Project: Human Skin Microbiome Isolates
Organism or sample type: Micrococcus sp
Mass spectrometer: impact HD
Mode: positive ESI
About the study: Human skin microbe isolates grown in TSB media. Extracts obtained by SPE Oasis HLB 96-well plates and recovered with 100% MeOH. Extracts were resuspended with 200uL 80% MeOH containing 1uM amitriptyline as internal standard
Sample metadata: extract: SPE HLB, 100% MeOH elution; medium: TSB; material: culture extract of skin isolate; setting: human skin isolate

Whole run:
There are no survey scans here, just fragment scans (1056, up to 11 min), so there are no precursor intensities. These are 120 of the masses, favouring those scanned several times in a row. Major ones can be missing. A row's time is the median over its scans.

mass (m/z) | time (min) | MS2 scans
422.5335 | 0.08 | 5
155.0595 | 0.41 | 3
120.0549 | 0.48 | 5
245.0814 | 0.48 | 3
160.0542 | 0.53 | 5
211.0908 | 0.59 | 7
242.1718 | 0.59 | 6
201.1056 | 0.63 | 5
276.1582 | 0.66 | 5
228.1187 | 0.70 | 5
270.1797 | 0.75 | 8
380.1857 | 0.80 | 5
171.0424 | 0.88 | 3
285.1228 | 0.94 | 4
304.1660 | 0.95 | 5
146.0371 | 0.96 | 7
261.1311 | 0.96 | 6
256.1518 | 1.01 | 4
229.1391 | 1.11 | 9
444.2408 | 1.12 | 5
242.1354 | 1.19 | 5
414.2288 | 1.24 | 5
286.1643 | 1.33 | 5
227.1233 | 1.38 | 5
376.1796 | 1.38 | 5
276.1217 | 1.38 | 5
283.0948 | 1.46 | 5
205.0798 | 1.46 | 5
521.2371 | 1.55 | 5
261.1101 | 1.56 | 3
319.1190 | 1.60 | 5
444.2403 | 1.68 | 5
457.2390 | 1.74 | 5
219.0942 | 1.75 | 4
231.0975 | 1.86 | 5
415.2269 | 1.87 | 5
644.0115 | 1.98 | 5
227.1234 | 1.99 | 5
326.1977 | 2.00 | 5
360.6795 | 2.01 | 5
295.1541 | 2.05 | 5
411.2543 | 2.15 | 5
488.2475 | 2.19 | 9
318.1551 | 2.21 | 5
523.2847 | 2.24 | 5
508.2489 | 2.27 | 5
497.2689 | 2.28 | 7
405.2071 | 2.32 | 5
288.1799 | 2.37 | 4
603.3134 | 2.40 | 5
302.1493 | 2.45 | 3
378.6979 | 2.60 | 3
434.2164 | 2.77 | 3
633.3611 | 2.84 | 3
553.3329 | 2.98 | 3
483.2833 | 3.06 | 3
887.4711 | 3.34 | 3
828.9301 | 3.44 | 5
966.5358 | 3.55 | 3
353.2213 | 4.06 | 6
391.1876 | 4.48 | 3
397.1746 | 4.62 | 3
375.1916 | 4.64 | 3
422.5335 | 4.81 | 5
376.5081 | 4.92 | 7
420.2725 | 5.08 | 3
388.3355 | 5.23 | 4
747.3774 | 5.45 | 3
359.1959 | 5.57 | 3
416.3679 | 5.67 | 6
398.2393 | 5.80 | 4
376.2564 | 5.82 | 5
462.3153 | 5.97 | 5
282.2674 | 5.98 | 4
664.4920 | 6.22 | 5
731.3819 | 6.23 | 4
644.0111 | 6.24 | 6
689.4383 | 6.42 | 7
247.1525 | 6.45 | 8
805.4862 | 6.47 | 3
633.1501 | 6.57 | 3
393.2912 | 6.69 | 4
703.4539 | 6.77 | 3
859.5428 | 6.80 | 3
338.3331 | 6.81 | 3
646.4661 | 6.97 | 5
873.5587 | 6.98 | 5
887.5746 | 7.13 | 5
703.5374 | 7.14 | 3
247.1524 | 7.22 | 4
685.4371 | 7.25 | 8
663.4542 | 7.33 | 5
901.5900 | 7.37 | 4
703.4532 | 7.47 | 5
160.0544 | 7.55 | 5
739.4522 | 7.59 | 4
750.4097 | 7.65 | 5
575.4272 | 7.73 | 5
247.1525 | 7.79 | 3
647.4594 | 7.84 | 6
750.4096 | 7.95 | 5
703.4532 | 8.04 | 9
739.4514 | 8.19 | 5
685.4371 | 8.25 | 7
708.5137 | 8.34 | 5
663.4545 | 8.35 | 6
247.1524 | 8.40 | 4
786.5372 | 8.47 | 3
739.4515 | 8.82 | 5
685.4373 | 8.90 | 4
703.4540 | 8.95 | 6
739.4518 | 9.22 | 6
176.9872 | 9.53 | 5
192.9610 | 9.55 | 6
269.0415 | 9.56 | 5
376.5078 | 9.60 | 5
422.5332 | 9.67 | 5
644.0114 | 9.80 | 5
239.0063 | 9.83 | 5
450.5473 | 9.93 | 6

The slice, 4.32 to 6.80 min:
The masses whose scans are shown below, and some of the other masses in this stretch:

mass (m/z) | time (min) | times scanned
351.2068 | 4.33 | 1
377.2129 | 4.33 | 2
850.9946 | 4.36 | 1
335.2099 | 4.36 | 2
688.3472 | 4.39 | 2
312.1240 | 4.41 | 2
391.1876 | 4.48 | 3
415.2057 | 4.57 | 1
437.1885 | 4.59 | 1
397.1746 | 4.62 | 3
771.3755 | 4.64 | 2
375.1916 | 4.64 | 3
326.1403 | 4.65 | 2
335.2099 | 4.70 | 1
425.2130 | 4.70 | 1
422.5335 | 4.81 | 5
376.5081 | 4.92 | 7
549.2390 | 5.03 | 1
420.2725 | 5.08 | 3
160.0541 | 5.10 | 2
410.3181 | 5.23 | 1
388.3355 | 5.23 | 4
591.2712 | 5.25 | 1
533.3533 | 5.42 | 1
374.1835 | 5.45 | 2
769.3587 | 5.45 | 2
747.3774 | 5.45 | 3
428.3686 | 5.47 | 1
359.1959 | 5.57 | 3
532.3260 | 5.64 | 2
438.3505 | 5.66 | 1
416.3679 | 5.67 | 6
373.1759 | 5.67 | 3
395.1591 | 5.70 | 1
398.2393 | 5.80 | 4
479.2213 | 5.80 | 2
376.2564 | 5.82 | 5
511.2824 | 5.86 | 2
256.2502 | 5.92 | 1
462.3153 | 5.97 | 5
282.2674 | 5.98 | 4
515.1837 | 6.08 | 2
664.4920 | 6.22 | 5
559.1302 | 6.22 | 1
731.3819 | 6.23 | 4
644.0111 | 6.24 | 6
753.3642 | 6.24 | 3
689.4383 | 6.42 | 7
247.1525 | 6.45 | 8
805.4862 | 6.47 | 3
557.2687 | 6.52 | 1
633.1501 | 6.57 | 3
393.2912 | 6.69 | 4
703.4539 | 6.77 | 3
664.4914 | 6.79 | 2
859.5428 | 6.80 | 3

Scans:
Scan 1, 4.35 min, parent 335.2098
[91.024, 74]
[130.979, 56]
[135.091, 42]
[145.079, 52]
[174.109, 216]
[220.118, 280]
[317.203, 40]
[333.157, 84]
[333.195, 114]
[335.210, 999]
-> Formula: undetermined. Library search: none.

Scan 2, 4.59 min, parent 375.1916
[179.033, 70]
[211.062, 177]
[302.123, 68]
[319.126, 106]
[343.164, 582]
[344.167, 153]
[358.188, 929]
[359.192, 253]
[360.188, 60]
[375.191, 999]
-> Ion formula probably C20H27N2O5+. This ion alone may not settle the call.
Fragment ions: 179.033: C9H7O4+; 211.062: C13H9NO2+•; 343.164: C19H23N2O4+; 358.188: C20H26N2O4+•; 375.191: C20H27N2O5+ (precursor)

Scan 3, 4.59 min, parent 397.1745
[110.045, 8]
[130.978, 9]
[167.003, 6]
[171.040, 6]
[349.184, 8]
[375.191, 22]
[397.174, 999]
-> Ion formula probably C20H26N2NaO5+. A better scan would help confirm this.

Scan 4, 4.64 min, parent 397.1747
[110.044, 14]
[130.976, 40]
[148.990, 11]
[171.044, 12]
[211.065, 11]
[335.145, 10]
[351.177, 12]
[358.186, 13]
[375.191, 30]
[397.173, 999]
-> Ion formula probably C20H26N2NaO5+. A better scan would help confirm this.

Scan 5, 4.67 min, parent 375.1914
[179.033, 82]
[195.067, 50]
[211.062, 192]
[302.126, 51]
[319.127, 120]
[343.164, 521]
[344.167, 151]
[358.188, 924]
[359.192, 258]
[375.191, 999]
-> Ion formula probably C20H27N2O5+. This ion alone may not settle the call.
Fragment ions: 179.033: C9H7O4+; 211.062: C13H9NO2+•; 358.188: C20H26N2O4+•

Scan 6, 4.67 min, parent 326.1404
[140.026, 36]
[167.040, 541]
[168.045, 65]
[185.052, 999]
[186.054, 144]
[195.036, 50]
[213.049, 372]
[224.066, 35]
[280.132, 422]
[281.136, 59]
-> Ion formula probably C19H20NO4+. Much of the strong signal is not assigned to this ion.

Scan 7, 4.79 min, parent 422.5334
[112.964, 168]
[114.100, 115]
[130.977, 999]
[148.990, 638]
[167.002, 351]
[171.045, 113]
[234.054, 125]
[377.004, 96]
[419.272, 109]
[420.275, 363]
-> Reads as inorganic or metal-containing ion.

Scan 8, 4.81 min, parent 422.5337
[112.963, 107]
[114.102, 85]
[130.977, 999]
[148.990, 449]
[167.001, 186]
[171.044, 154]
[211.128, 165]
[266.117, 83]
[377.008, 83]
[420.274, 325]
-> Reads as inorganic or metal-containing ion.

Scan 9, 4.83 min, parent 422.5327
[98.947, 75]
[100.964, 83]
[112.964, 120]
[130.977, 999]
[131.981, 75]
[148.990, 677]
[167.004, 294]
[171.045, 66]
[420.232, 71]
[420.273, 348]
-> Reads as inorganic or metal-containing ion.

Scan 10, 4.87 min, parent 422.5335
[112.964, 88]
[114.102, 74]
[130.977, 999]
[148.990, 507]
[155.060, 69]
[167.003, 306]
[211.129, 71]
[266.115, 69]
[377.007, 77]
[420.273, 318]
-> Reads as inorganic or metal-containing ion.

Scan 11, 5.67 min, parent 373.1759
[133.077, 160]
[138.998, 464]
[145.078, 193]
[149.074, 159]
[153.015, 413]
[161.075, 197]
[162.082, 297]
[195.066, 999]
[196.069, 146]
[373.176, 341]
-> Ion formula probably C20H25N2O5+. This ion alone may not settle the call.

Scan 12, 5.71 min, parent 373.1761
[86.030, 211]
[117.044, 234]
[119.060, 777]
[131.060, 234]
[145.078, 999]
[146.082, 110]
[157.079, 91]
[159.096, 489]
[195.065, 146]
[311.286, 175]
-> Ion formula probably C20H25N2O5+. This ion alone may not settle the call. Much of the strong signal is not assigned to this ion.

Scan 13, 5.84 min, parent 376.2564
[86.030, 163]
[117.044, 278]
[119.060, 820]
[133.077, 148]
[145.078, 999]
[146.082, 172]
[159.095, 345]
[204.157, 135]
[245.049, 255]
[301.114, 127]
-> By mass alone: 133.077 C8H9N2+, 119.060 C7H7N2+, 117.044 C7H5N2+. Formula: undetermined. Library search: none.

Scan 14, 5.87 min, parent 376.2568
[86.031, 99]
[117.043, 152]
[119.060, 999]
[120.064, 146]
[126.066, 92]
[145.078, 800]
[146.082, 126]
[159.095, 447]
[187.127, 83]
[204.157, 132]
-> By mass alone: 126.066 C5H8N3O+, 119.060 C7H7N2+. Formula: undetermined. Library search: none.

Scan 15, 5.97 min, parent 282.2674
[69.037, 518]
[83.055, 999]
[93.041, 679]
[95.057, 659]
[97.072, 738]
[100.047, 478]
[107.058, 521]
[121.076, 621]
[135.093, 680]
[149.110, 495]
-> Formula: undetermined. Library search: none.

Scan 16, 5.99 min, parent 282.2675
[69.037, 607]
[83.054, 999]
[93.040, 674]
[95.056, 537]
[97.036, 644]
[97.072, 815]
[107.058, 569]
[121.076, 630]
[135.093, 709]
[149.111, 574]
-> Formula: undetermined. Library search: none.

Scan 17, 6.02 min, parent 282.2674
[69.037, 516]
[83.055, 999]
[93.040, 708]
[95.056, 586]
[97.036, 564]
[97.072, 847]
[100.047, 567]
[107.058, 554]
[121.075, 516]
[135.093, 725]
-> Formula: undetermined. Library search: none.

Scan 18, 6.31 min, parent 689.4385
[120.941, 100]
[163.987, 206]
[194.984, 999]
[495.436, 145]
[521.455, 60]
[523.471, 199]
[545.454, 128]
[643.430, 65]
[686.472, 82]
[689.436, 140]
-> Ion formula probably C34H67NaO10P+.
Fragment ions: 545.454: C33H62NaO4+; 643.430: C33H65NaO8P+; 689.436: C34H67NaO10P+ (precursor)

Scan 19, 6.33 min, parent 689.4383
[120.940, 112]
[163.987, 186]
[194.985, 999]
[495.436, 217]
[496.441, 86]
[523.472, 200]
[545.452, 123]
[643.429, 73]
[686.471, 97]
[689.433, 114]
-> Ion formula probably C34H67NaO10P+.
Fragment ions: 523.472: C33H63O4+; 545.452: C33H62NaO4+; 643.429: C33H65NaO8P+; 689.433: C34H67NaO10P+ (precursor)

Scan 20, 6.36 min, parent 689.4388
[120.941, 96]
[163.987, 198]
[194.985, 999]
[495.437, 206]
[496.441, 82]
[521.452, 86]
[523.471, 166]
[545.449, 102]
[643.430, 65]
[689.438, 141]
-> Ion formula probably C34H67NaO10P+. A better scan would help confirm this.
Fragment ions: 495.437: C29H60NaO4+; 521.452: C31H62NaO4+; 643.430: C33H65NaO8P+; 689.438: C34H67NaO10P+ (precursor)

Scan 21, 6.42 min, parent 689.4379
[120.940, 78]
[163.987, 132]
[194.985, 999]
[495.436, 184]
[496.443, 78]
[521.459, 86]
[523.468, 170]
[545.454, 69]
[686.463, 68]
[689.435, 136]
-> Ion formula probably C34H67NaO10P+.
Fragment ions: 523.468: C31H64NaO4+; 545.454: C33H62NaO4+; 689.435: C34H67NaO10P+ (precursor)

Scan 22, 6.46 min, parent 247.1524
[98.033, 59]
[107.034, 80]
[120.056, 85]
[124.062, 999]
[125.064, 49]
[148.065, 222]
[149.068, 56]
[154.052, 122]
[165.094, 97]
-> By mass alone: 107.034 C3H7O4+. Formula: undetermined. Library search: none.

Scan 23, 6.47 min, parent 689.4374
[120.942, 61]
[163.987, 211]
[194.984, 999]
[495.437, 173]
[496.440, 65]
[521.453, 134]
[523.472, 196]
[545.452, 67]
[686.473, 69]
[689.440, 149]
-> Ion formula probably C34H67NaO10P+.
Fragment ions: 495.437: C29H60NaO4+; 521.453: C31H62NaO4+; 523.472: C33H63O4+; 545.452: C33H62NaO4+; 689.440: C34H67NaO10P+ (precursor)

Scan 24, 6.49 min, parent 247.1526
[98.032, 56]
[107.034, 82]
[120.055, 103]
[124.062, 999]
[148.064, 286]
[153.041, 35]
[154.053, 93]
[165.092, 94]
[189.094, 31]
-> By mass alone: 107.034 C3H7O4+. Formula: undetermined. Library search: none.

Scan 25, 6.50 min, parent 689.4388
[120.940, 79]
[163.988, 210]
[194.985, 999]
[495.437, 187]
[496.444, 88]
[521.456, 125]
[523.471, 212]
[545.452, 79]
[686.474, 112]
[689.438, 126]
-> Ion formula probably C34H67NaO10P+.
Fragment ions: 495.437: C29H60NaO4+; 689.438: C34H67NaO10P+ (precursor)

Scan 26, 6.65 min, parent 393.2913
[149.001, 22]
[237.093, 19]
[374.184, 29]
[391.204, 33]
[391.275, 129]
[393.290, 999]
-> Tentative formulas, best first: C26H37N2O+, score 0.23. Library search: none.

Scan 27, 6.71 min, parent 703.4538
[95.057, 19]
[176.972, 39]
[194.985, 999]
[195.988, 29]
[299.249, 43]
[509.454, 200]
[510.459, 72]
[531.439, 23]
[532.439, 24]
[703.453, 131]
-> Ion formula probably C35H69NaO10P+.
Fragment ions: 509.454: C30H62NaO4+; 703.453: C35H69NaO10P+ (precursor)

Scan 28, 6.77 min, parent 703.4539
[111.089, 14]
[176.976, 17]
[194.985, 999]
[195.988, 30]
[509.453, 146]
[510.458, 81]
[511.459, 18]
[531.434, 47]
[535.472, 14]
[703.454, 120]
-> Ion formula probably C35H69NaO10P+.
Fragment ions: 509.453: C30H62NaO4+; 703.454: C35H69NaO10P+ (precursor)

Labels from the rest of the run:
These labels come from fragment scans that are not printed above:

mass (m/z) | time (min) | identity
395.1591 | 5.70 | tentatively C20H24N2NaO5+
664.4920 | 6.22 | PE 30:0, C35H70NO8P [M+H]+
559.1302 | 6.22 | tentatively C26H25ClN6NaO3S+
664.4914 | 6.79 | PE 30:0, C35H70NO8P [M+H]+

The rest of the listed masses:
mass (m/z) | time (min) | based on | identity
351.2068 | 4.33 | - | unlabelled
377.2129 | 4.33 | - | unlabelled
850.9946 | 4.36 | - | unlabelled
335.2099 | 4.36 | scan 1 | unlabelled
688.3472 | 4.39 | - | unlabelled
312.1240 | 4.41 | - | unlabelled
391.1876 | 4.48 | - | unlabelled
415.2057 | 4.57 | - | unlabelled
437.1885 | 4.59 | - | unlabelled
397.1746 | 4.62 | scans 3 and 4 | tentatively C20H26N2NaO5+
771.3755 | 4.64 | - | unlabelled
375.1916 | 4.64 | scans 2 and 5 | tentatively C20H27N2O5+
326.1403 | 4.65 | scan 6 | tentatively C19H20NO4+ (the spectrum may be mixed)
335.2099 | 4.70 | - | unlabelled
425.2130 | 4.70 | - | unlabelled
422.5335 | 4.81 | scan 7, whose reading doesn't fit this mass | unlabelled
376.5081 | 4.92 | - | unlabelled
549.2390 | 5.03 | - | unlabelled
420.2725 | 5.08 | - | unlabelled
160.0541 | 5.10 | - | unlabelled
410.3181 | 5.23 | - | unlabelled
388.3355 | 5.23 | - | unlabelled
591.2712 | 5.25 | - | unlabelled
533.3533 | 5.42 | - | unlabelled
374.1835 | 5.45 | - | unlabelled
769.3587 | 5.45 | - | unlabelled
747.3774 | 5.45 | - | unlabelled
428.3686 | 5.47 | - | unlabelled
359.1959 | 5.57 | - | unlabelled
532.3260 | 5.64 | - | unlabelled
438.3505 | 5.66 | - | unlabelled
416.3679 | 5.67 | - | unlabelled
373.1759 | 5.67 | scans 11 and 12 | tentatively C20H25N2O5+
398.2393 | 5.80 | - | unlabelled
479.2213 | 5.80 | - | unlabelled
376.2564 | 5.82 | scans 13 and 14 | unlabelled
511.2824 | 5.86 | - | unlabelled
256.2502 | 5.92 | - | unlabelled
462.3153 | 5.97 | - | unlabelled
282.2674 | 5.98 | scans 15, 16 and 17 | unlabelled
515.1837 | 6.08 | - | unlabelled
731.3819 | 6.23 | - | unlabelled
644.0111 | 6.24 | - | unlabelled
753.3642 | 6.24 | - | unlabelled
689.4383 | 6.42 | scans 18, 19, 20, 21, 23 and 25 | tentatively C34H67NaO10P+
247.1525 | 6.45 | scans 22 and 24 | unlabelled
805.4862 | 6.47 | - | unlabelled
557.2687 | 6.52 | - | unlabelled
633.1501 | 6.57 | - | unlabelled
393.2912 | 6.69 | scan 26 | unlabelled
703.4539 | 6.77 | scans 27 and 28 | tentatively C35H69NaO10P+
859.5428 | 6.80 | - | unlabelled